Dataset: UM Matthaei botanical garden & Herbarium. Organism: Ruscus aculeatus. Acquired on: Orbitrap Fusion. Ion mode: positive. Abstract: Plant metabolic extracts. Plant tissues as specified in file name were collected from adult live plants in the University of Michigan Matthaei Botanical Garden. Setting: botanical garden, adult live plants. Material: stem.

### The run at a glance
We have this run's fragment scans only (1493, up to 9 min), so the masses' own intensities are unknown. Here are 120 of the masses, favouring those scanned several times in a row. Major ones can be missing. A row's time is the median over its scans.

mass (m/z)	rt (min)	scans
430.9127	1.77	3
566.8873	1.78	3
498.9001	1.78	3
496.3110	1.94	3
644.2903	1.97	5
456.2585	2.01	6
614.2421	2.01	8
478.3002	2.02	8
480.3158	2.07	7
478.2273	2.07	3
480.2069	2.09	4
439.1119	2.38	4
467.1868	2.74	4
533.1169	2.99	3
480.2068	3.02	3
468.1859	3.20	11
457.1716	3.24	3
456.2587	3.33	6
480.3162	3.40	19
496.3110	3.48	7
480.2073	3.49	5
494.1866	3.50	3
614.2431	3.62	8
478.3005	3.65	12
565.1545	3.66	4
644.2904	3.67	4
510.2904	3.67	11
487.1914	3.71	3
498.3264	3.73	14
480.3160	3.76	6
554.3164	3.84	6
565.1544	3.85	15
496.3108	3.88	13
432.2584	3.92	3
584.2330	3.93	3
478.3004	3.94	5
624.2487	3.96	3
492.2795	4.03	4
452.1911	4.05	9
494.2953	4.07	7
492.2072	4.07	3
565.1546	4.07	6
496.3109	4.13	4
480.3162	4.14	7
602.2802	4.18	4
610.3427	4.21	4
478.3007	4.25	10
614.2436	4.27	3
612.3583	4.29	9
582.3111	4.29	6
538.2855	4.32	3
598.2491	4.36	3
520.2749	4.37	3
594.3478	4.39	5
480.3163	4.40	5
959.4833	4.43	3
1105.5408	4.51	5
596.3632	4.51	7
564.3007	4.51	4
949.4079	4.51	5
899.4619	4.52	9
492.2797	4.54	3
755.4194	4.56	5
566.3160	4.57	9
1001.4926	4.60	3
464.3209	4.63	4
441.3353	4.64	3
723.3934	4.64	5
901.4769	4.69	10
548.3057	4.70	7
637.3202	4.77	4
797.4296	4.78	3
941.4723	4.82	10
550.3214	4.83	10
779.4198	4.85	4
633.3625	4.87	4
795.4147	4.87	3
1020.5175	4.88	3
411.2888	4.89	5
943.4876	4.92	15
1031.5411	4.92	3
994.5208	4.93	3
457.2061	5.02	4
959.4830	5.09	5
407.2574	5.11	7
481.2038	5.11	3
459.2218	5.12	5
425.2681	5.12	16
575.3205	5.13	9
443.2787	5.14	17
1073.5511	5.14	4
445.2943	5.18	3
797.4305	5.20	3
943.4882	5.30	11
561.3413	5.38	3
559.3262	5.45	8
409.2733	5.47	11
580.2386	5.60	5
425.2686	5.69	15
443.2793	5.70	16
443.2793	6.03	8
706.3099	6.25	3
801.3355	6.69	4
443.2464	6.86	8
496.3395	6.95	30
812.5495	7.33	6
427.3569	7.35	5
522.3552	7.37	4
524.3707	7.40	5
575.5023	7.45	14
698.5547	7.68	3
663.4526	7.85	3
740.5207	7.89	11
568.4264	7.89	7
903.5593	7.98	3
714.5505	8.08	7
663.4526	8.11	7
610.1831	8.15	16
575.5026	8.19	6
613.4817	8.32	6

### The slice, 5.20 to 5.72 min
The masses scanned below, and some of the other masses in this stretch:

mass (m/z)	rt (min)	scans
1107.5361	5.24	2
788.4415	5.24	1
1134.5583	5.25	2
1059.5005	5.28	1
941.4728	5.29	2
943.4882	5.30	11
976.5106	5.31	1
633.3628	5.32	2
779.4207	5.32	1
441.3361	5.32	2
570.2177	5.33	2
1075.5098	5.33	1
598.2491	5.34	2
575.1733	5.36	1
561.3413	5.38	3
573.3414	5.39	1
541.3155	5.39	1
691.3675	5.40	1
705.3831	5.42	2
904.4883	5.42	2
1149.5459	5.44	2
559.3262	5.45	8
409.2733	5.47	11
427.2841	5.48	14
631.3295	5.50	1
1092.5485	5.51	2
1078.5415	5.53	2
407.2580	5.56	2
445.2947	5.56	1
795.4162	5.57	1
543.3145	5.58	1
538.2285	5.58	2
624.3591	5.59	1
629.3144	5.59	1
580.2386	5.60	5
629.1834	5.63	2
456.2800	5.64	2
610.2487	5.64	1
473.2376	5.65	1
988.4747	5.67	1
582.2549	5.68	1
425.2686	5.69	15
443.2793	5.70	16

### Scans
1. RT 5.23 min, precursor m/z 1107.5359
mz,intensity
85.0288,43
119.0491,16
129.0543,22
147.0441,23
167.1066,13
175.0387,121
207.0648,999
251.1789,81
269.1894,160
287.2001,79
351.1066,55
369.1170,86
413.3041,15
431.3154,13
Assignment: Tentative composition C54H84NaO22+. This ion alone may not settle the call.
Assigned peaks: m/z 85.0288 C4H5O2+; m/z 175.0387 C10H7O3+; m/z 207.0648 C11H11O4+; m/z 251.1789 C19H23+; m/z 269.1894 C19H25O+; m/z 287.2001 C19H27O2+; m/z 351.1066 C17H19O8+; m/z 369.1170 C17H21O9+

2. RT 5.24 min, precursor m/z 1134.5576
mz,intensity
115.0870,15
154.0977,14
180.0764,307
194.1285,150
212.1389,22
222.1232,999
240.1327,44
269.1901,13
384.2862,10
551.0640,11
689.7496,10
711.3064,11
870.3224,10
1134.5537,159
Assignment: Tentative composition C50H88NO27+. A better scan would help confirm this.

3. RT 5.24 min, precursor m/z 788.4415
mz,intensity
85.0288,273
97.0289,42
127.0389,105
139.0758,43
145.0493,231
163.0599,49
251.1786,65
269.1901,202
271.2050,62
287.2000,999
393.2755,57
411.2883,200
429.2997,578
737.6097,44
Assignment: Likely formula C39H62O15 ([M+NH4]+, ion C39H66NO15+). Class: Steroids and steroid derivatives.
Assigned peaks: m/z 85.0288 C4H5O2+; m/z 97.0289 C5H5O2+; m/z 139.0758 C8H11O2+; m/z 145.0493 C6H9O4+; m/z 163.0599 C6H11O5+; m/z 251.1786 C19H23+; m/z 269.1901 C19H25O+; m/z 271.2050 C19H27O+; m/z 287.2000 C19H27O2+; m/z 411.2883 C27H39O3+; m/z 429.2997 C27H41O4+

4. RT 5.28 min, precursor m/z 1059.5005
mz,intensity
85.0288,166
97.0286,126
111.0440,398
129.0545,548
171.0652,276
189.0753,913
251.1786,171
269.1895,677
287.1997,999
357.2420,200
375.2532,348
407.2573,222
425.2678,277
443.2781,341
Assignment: Tentative composition C51H79O23+. Class: Steroids and steroid derivatives.
Assigned peaks: m/z 85.0288 C4H5O2+; m/z 97.0286 C5H5O2+; m/z 111.0440 C6H7O2+; m/z 129.0545 C6H9O3+; m/z 171.0652 C8H11O4+; m/z 189.0753 C8H13O5+; m/z 251.1786 C19H23+; m/z 269.1895 C19H25O+; m/z 287.1997 C19H27O2+; m/z 357.2420 C23H33O3+; m/z 375.2532 C23H35O4+; m/z 407.2573 C27H35O3+; m/z 425.2678 C27H37O4+; m/z 443.2781 C27H39O5+

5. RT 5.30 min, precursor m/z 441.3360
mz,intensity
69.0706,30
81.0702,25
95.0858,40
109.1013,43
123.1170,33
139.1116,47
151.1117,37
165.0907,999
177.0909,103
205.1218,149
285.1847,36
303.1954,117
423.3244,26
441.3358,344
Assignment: Composition C29H45O3+; not identified further. Class: Prenol lipids.
Assigned peaks: m/z 95.0858 C7H11+; m/z 109.1013 C8H13+; m/z 139.1116 C9H15O+; m/z 165.0907 C10H13O2+; m/z 177.0909 C11H13O2+; m/z 205.1218 C13H17O2+; m/z 303.1954 C19H27O3+; m/z 441.3358 C29H45O3+ precursor

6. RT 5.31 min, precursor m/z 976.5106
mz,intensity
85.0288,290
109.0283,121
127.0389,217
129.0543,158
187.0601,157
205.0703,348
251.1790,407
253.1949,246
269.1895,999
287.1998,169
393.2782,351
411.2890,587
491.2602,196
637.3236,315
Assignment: Tentatively C=C(CCC1(O)OC2CC3C4CC=C5CC(O)CC(OC6OC(COC(C)=O)C(O)C(O)C6OC6OC(C)C(O)C(O)C6O)C5(C)C4CCC3(C)C2C1C)COC1OC(CO)C(O)C(O)C1O or a related isomer (C47H74O20, [M+NH4]+). Class: Steroids and steroid derivatives.
Candidates for C47H74O20 [M+NH4]+, with the chance of each: 0.39 C=C(CCC1(O)OC2CC3C4CC=C5CC(O)CC(OC6OC(COC(C)=O)C(O)C(O)C6OC6OC(C)C(O)C(O)C6O)C5(C)C4CCC3(C)C2C1C)COC1OC(CO)C(O)C(O)C1O; 0.61 something else
Assigned peaks: m/z 85.0288 C4H5O2+; m/z 109.0283 C6H5O2+; m/z 129.0543 C6H9O3+; m/z 187.0601 C8H11O5+; m/z 205.0703 C8H13O6+; m/z 251.1790 C19H23+; m/z 253.1949 C19H25+; m/z 269.1895 C19H25O+; m/z 287.1998 C19H27O2+; m/z 393.2782 C27H37O2+; m/z 411.2890 C27H39O3+; m/z 491.2602 C37H33N+•; m/z 637.3236 C33H49O12+

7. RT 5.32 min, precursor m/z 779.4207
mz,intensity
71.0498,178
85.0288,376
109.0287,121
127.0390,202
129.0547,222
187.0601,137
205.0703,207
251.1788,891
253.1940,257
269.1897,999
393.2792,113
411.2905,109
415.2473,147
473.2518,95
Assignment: Likely formula C41H62O14 ([M+H]+, ion C41H63O14+). Class: Steroids and steroid derivatives.
Assigned peaks: m/z 71.0498 C4H7O+; m/z 85.0288 C4H5O2+; m/z 109.0287 C6H5O2+; m/z 129.0547 C6H9O3+; m/z 187.0601 C8H11O5+; m/z 205.0703 C8H13O6+; m/z 251.1788 C19H23+; m/z 253.1940 C19H25+; m/z 269.1897 C19H25O+; m/z 393.2792 C27H37O2+; m/z 411.2905 C27H39O3+; m/z 415.2473 C25H35O5+; m/z 473.2518 C27H37O7+

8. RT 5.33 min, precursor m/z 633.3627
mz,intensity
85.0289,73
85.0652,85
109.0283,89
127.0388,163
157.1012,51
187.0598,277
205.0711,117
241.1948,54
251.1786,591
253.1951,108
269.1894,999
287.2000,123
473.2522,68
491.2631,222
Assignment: Likely formula C35H52O10 ([M+H]+, ion C35H53O10+). Class: Steroids and steroid derivatives.
Assigned peaks: m/z 85.0289 C4H5O2+; m/z 85.0652 C5H9O+; m/z 109.0283 C6H5O2+; m/z 157.1012 C12H13+; m/z 187.0598 C8H11O5+; m/z 205.0711 C8H13O6+; m/z 241.1948 C18H25+; m/z 251.1786 C19H23+; m/z 253.1951 C19H25+; m/z 269.1894 C19H25O+; m/z 287.2000 C19H27O2+; m/z 473.2522 C27H37O7+; m/z 491.2631 C27H39O8+

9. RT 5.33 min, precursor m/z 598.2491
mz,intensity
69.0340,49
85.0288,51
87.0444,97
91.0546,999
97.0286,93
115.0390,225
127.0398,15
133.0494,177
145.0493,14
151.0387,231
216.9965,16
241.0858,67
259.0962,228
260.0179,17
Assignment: Likely formula C28H36O13 ([M+NH4]+, ion C28H40NO13+).
Assigned peaks: m/z 69.0340 C4H5O+; m/z 85.0288 C4H5O2+; m/z 87.0444 C4H7O2+; m/z 91.0546 C7H7+; m/z 97.0286 C5H5O2+; m/z 115.0390 C5H7O3+; m/z 133.0494 C5H9O4+; m/z 151.0387 C8H7O3+; m/z 241.0858 C15H13O3+; m/z 259.0962 C15H15O4+

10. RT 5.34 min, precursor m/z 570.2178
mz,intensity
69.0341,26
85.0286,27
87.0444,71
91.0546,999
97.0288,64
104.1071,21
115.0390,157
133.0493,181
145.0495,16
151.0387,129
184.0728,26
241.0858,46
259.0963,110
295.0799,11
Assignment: Likely formula C26H32O13 ([M+NH4]+, ion C26H36NO13+). Class: Benzene and substituted derivatives.
Assigned peaks: m/z 87.0444 C4H7O2+; m/z 91.0546 C7H7+; m/z 97.0288 C5H5O2+; m/z 115.0390 C5H7O3+; m/z 133.0493 C5H9O4+; m/z 151.0387 C8H7O3+; m/z 241.0858 C15H13O3+; m/z 259.0963 C15H15O4+

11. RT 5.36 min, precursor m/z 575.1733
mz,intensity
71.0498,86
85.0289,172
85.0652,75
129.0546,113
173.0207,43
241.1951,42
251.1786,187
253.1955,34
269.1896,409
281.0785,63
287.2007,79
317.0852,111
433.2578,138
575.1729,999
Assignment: Elutes with scan 10, and together they fit one molecule, C26H32O13, as [M+NH4]+ there and [M+Na]+ here. The ion is then C26H32NaO13+.
Assigned peaks: m/z 71.0498 C4H7O+; m/z 85.0289 C4H5O2+; m/z 85.0652 C5H9O+; m/z 129.0546 C6H9O3+; m/z 173.0207 C8H6NaO3+; m/z 241.1951 C18H25+; m/z 251.1786 C19H23+; m/z 253.1955 C19H25+; m/z 269.1896 C19H25O+; m/z 281.0785 C15H14NaO4+; m/z 287.2007 C19H27O2+; m/z 575.1729 C26H32NaO13+ precursor

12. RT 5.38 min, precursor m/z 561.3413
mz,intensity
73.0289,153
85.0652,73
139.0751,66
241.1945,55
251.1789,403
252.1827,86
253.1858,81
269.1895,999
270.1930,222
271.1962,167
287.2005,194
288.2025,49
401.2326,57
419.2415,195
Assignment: Likely formula C32H48O8 ([M+H]+, ion C32H49O8+). Class: Steroids and steroid derivatives.
Candidates for C32H48O8 [M+H]+, with the chance of each: 0.07 C=C1CCC2(OC1)OC1CC3C4CC=C5CC(OC6OCC(O)C(O)C6O)CC(O)C5(C)C4CCC3(C)C1C2C; 0.06 C=C1CCC2(OC1)OC1CC3C4CC=C5CC(O)CC(OC6OCC(O)C(O)C6O)C5(C)C4CCC3(C)C1C2C; 0.87 something else
Assigned peaks: m/z 73.0289 C3H5O2+; m/z 85.0652 C5H9O+; m/z 139.0751 C8H11O2+; m/z 241.1945 C18H25+; m/z 251.1789 C19H23+; m/z 269.1895 C19H25O+; m/z 287.2005 C19H27O2+; m/z 401.2326 C24H33O5+; m/z 419.2415 C24H35O6+

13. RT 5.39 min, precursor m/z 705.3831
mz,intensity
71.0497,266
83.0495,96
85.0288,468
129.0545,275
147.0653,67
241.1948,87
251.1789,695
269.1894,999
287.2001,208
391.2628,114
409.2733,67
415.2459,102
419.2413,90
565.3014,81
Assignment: Likely formula C38H56O12 ([M+H]+, ion C38H57O12+). Class: Steroids and steroid derivatives.
Assigned peaks: m/z 71.0497 C4H7O+; m/z 83.0495 C5H7O+; m/z 85.0288 C4H5O2+; m/z 129.0545 C6H9O3+; m/z 147.0653 C6H11O4+; m/z 241.1948 C18H25+; m/z 251.1789 C19H23+; m/z 269.1894 C19H25O+; m/z 287.2001 C19H27O2+; m/z 391.2628 C27H35O2+; m/z 409.2733 C27H37O3+; m/z 419.2413 C24H35O6+; m/z 565.3014 C30H45O10+

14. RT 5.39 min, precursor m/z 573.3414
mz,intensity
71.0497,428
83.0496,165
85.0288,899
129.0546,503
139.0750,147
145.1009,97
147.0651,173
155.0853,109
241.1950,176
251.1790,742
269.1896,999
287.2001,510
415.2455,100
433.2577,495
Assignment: Likely formula C33H48O8 ([M+H]+, ion C33H49O8+). Class: Steroids and steroid derivatives.
Assigned peaks: m/z 71.0497 C4H7O+; m/z 83.0496 C5H7O+; m/z 85.0288 C4H5O2+; m/z 129.0546 C6H9O3+; m/z 139.0750 C8H11O2+; m/z 145.1009 C11H13+; m/z 147.0651 C6H11O4+; m/z 155.0853 C12H11+; m/z 241.1950 C18H25+; m/z 251.1790 C19H23+; m/z 269.1896 C19H25O+; m/z 287.2001 C19H27O2+; m/z 433.2577 C25H37O6+

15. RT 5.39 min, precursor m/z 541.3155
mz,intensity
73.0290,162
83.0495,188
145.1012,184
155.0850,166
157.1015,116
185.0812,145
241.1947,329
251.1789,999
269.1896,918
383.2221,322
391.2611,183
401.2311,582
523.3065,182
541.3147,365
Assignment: Tentative composition C32H45O7+.
Assigned peaks: m/z 73.0290 C3H5O2+; m/z 83.0495 C5H7O+; m/z 145.1012 C11H13+; m/z 155.0850 C12H11+; m/z 157.1015 C12H13+; m/z 185.0812 C9H13O4+; m/z 241.1947 C18H25+; m/z 251.1789 C19H23+; m/z 269.1896 C19H25O+; m/z 383.2221 C24H31O4+; m/z 401.2311 C24H33O5+; m/z 523.3065 C32H43O6+ (loss of H2O); m/z 541.3147 C32H45O7+ precursor

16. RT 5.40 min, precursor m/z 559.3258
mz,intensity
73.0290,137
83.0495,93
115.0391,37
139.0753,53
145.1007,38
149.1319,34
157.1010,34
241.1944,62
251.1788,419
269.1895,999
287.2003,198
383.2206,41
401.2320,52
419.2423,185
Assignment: Composition C32H47O8+; not identified further.
Assigned peaks: m/z 73.0290 C3H5O2+; m/z 83.0495 C5H7O+; m/z 139.0753 C8H11O2+; m/z 241.1944 C18H25+; m/z 251.1788 C19H23+; m/z 269.1895 C19H25O+; m/z 287.2003 C19H27O2+; m/z 383.2206 C24H31O4+; m/z 401.2320 C24H33O5+; m/z 419.2423 C24H35O6+

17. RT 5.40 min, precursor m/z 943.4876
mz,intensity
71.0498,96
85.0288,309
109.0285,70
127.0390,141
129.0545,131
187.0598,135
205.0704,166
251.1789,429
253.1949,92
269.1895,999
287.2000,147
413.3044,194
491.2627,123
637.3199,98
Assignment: Likely formula C47H74O19 ([M+H]+, ion C47H75O19+). Class: Steroids and steroid derivatives.
Assigned peaks: m/z 71.0498 C4H7O+; m/z 85.0288 C4H5O2+; m/z 109.0285 C6H5O2+; m/z 129.0545 C6H9O3+; m/z 187.0598 C8H11O5+; m/z 205.0704 C8H13O6+; m/z 251.1789 C19H23+; m/z 253.1949 C19H25+; m/z 269.1895 C19H25O+; m/z 287.2000 C19H27O2+; m/z 413.3044 C27H41O3+; m/z 491.2627 C27H39O8+; m/z 637.3199 C33H49O12+

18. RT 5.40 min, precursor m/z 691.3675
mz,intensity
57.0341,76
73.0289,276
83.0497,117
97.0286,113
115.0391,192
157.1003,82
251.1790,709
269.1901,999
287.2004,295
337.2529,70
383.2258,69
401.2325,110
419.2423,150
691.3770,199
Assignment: Tentative composition C37H55O12+.
Assigned peaks: m/z 57.0341 C3H5O+; m/z 73.0289 C3H5O2+; m/z 83.0497 C5H7O+; m/z 97.0286 C5H5O2+; m/z 115.0391 C5H7O3+; m/z 157.1003 C12H13+; m/z 251.1790 C19H23+; m/z 269.1901 C19H25O+; m/z 287.2004 C19H27O2+; m/z 337.2529 C24H33O+; m/z 383.2258 C17H35O9+; m/z 401.2325 C24H33O5+; m/z 419.2423 C24H35O6+

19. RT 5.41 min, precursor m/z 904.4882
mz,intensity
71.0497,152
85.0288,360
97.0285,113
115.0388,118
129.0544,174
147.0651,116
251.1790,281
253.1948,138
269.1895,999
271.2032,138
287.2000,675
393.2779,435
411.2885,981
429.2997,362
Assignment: Likely formula C44H70O18 ([M+NH4]+, ion C44H74NO18+). Class: Steroids and steroid derivatives.
Assigned peaks: m/z 71.0497 C4H7O+; m/z 85.0288 C4H5O2+; m/z 97.0285 C5H5O2+; m/z 115.0388 C5H7O3+; m/z 129.0544 C6H9O3+; m/z 147.0651 C6H11O4+; m/z 251.1790 C19H23+; m/z 253.1948 C19H25+; m/z 269.1895 C19H25O+; m/z 287.2000 C19H27O2+; m/z 393.2779 C27H37O2+; m/z 411.2885 C27H39O3+; m/z 429.2997 C27H41O4+

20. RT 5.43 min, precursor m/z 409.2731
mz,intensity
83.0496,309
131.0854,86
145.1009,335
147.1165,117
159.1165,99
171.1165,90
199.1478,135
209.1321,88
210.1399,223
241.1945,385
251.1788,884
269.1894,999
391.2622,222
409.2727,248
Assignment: Composition C27H37O3+; not identified further.
Assigned peaks: m/z 83.0496 C5H7O+; m/z 131.0854 C10H11+; m/z 145.1009 C11H13+; m/z 147.1165 C11H15+; m/z 159.1165 C12H15+; m/z 171.1165 C13H15+; m/z 199.1478 C15H19+; m/z 209.1321 C16H17+; m/z 210.1399 C16H18+•; m/z 241.1945 C18H25+; m/z 251.1788 C19H23+; m/z 269.1894 C19H25O+; m/z 391.2622 C27H35O2+ (loss of H2O); m/z 409.2727 C27H37O3+ precursor

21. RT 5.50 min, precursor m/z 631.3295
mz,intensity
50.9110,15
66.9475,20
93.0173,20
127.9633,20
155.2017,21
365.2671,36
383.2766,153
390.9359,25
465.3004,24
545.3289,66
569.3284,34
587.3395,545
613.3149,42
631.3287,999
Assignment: Likely formula C29H52O13 ([M+Na]+, ion C29H52NaO13+).
Assigned peaks: m/z 383.2766 C20H40NaO5+; m/z 545.3289 C26H50NaO10+ (loss of C3H2O3); m/z 569.3284 C28H50NaO10+ (loss of CH2O3); m/z 587.3395 C28H52NaO11+ (loss of CO2); m/z 631.3287 C29H52NaO13+ precursor

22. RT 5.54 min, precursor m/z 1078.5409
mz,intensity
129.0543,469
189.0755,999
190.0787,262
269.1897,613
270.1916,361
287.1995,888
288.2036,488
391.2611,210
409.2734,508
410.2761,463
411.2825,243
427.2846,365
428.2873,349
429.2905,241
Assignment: Composition C51H84NO23+; not identified further. Class: Steroids and steroid derivatives.
Assigned peaks: m/z 129.0543 C6H9O3+; m/z 189.0755 C8H13O5+; m/z 269.1897 C19H25O+; m/z 287.1995 C19H27O2+; m/z 409.2734 C27H37O3+; m/z 410.2761 C19H40NO8+; m/z 427.2846 C27H39O4+

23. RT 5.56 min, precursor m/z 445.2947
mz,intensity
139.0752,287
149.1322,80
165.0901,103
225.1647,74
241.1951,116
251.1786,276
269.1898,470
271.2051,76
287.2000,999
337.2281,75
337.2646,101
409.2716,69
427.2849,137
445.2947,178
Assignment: Likely formula C27H40O5 ([M+H]+, ion C27H41O5+). Class: Steroids and steroid derivatives.
Candidates for C27H40O5 [M+H]+, with the chance of each: 0.14 C=C1COC2(OC3CC4C5CC=C6CC(O)CC(O)C6(C)C5CCC4(C)C3C2C)C(O)C1; 0.86 something else
Assigned peaks: m/z 139.0752 C8H11O2+; m/z 149.1322 C11H17+; m/z 165.0901 C10H13O2+; m/z 241.1951 C18H25+; m/z 251.1786 C19H23+; m/z 269.1898 C19H25O+; m/z 271.2051 C19H27O+; m/z 287.2000 C19H27O2+; m/z 427.2849 C27H39O4+ (loss of H2O); m/z 445.2947 C27H41O5+ precursor

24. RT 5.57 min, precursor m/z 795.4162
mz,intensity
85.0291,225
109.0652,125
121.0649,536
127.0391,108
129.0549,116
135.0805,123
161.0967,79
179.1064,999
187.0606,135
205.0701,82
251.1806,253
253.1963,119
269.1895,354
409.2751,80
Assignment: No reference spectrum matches. No confident formula. Fragments with one fitting formula: 135.0805 C9H11O+, 129.0549 C6H9O3+, 121.0649 C8H9O+, 109.0652 C7H9O+.

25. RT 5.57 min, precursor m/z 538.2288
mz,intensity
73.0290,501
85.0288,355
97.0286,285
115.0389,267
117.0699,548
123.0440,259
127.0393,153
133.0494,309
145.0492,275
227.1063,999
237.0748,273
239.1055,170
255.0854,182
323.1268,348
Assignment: Likely formula C26H32O11 ([M+NH4]+, ion C26H36NO11+).
Assigned peaks: m/z 73.0290 C3H5O2+; m/z 85.0288 C4H5O2+; m/z 97.0286 C5H5O2+; m/z 115.0389 C5H7O3+; m/z 117.0699 C9H9+; m/z 123.0440 C7H7O2+; m/z 133.0494 C5H9O4+; m/z 145.0492 C6H9O4+; m/z 227.1063 C15H15O2+; m/z 237.0748 C12H13O5+; m/z 239.1055 C16H15O2+; m/z 255.0854 C12H15O6+

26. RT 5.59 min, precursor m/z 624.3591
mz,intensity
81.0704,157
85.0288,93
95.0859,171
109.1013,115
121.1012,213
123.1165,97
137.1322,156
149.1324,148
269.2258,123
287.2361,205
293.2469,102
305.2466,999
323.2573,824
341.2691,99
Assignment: Tentative composition C29H54NO13+. This ion alone may not settle the call.
Assigned peaks: m/z 81.0704 C6H9+; m/z 85.0288 C4H5O2+; m/z 95.0859 C7H11+; m/z 109.1013 C8H13+; m/z 121.1012 C9H13+; m/z 123.1165 C9H15+; m/z 137.1322 C10H17+; m/z 149.1324 C11H17+; m/z 269.2258 C20H29+; m/z 287.2361 C20H31O+; m/z 293.2469 C19H33O2+; m/z 305.2466 C20H33O2+; m/z 323.2573 C20H35O3+; m/z 341.2691 C20H37O4+

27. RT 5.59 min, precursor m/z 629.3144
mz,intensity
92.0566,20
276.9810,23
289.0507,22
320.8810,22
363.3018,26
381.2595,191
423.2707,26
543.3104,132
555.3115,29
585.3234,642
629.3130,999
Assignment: Tentative composition C29H50NaO13+. A better scan would help confirm this.
Assigned peaks: m/z 381.2595 C20H38NaO5+; m/z 423.2707 C22H40NaO6+; m/z 555.3115 C27H48NaO10+ (loss of C2H2O3); m/z 585.3234 C28H50NaO11+ (loss of CO2); m/z 629.3130 C29H50NaO13+ precursor

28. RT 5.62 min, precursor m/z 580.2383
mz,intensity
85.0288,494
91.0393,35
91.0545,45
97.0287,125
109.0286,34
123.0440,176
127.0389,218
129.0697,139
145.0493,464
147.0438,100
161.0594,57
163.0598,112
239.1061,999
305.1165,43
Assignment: Likely formula C28H34O12 ([M+NH4]+, ion C28H38NO12+).
Assigned peaks: m/z 85.0288 C4H5O2+; m/z 91.0545 C7H7+; m/z 97.0287 C5H5O2+; m/z 123.0440 C7H7O2+; m/z 129.0697 C10H9+; m/z 145.0493 C6H9O4+; m/z 147.0438 C9H7O2+; m/z 161.0594 C10H9O2+; m/z 163.0598 C6H11O5+; m/z 239.1061 C16H15O2+; m/z 305.1165 C20H17O3+

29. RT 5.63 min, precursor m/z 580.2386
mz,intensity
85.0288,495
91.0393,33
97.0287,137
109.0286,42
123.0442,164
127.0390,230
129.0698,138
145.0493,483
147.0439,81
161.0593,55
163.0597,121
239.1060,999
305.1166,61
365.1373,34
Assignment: Likely formula C28H34O12 ([M+NH4]+, ion C28H38NO12+).
Assigned peaks: m/z 85.0288 C4H5O2+; m/z 97.0287 C5H5O2+; m/z 109.0286 C6H5O2+; m/z 123.0442 C7H7O2+; m/z 129.0698 C10H9+; m/z 145.0493 C6H9O4+; m/z 147.0439 C9H7O2+; m/z 161.0593 C10H9O2+; m/z 163.0597 C6H11O5+; m/z 239.1060 C16H15O2+; m/z 305.1166 C20H17O3+

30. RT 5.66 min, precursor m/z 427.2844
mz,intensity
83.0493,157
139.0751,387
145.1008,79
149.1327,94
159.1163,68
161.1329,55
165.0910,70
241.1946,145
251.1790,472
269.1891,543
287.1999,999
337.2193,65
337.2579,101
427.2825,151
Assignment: Composition C27H39O4+; not identified further. Class: Steroids and steroid derivatives.
Assigned peaks: m/z 83.0493 C5H7O+; m/z 139.0751 C8H11O2+; m/z 145.1008 C11H13+; m/z 149.1327 C11H17+; m/z 159.1163 C12H15+; m/z 161.1329 C12H17+; m/z 165.0910 C10H13O2+; m/z 241.1946 C18H25+; m/z 251.1790 C19H23+; m/z 269.1891 C19H25O+; m/z 287.1999 C19H27O2+; m/z 427.2825 C27H39O4+ precursor

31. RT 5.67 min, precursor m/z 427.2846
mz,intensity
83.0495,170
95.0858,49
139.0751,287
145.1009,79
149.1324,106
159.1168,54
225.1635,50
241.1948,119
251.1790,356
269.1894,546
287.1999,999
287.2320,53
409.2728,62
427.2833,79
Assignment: Composition C27H39O4+; not identified further. Class: Steroids and steroid derivatives.
Assigned peaks: m/z 83.0495 C5H7O+; m/z 95.0858 C7H11+; m/z 139.0751 C8H11O2+; m/z 145.1009 C11H13+; m/z 149.1324 C11H17+; m/z 159.1168 C12H15+; m/z 225.1635 C17H21+; m/z 241.1948 C18H25+; m/z 251.1790 C19H23+; m/z 269.1894 C19H25O+; m/z 287.1999 C19H27O2+; m/z 409.2728 C27H37O3+ (loss of H2O); m/z 427.2833 C27H39O4+ precursor

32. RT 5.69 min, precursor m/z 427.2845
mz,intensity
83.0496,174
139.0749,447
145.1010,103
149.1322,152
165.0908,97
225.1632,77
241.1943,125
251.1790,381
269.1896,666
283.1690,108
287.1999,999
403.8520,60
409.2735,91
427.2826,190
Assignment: Composition C27H39O4+; not identified further. Class: Steroids and steroid derivatives.
Assigned peaks: m/z 83.0496 C5H7O+; m/z 139.0749 C8H11O2+; m/z 145.1010 C11H13+; m/z 149.1322 C11H17+; m/z 165.0908 C10H13O2+; m/z 225.1632 C17H21+; m/z 241.1943 C18H25+; m/z 251.1790 C19H23+; m/z 269.1896 C19H25O+; m/z 283.1690 C19H23O2+; m/z 287.1999 C19H27O2+; m/z 409.2735 C27H37O3+ (loss of H2O); m/z 427.2826 C27H39O4+ precursor

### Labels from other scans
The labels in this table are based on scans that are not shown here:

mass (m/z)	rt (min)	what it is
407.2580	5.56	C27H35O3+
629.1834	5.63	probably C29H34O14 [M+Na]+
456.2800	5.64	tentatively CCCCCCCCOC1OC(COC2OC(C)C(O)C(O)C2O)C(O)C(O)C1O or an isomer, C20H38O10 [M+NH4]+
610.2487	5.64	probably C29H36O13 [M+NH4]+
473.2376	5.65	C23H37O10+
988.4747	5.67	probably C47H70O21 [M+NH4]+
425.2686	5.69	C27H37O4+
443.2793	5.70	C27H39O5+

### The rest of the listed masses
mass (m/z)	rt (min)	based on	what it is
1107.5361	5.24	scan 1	tentatively C54H84NaO22+
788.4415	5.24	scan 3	probably C39H62O15 [M+NH4]+
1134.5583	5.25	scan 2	tentatively C50H88NO27+
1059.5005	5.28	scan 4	tentatively C51H79O23+
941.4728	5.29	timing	probably [M+H-H2O]+ of the molecule that gives 976.5106 (C47H74O20)
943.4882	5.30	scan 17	probably C47H74O19 [M+H]+
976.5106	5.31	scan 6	tentatively C=C(CCC1(O)OC2CC3C4CC=C5CC(O)CC(OC6OC(COC(C)=O)C(O)C(O)C6OC6OC(C)C(O)C(O)C6O)C5(C)C4CCC3(C)C2C1C)COC1OC(CO)C(O)C(O)C1O or an isomer, C47H74O20 [M+NH4]+
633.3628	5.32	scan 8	probably C35H52O10 [M+H]+
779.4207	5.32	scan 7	probably C41H62O14 [M+H]+
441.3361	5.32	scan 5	C29H45O3+
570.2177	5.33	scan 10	probably C26H32O13 [M+NH4]+
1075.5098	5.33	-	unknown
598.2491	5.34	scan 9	probably C28H36O13 [M+NH4]+
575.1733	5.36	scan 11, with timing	probably [M+Na]+ of the molecule that gives 570.2177 (C26H32O13)
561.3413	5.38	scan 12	probably C32H48O8 [M+H]+
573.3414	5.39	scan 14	probably C33H48O8 [M+H]+
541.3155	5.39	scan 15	tentatively C32H45O7+
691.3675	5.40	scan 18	tentatively C37H55O12+
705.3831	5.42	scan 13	probably C38H56O12 [M+H]+
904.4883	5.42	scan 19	probably C44H70O18 [M+NH4]+
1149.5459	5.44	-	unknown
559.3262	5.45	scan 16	C32H47O8+
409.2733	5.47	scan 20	C27H37O3+
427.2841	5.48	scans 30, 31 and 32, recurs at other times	C27H39O4+ (perhaps background, or a peak's tail)
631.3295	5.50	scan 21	probably C29H52O13 [M+Na]+
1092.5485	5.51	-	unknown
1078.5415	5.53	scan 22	C51H84NO23+
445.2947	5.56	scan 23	probably C27H40O5 [M+H]+
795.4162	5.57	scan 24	unknown
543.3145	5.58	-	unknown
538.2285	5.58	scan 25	probably C26H32O11 [M+NH4]+
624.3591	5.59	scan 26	tentatively C29H54NO13+
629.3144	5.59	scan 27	tentatively C29H50NaO13+
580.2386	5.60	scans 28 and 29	probably C28H34O12 [M+NH4]+
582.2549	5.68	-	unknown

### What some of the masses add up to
- At 5.31 min, 2 masses probably come from one molecule, tentatively C=C(CCC1(O)OC2CC3C4CC=C5CC(O)CC(OC6OC(COC(C)=O)C(O)C(O)C6OC6OC(C)C(O)C(O)C6O)C5(C)C4CCC3(C)C2C1C)COC1OC(CO)C(O)C(O)C1O or an isomer (C47H74O20): 976.5106 [M+NH4]+ and 941.4728 [M+H-H2O]+.
- At 5.33 min, 2 masses probably come from one molecule, C26H32O13: 570.2177 [M+NH4]+ and 575.1733 [M+Na]+.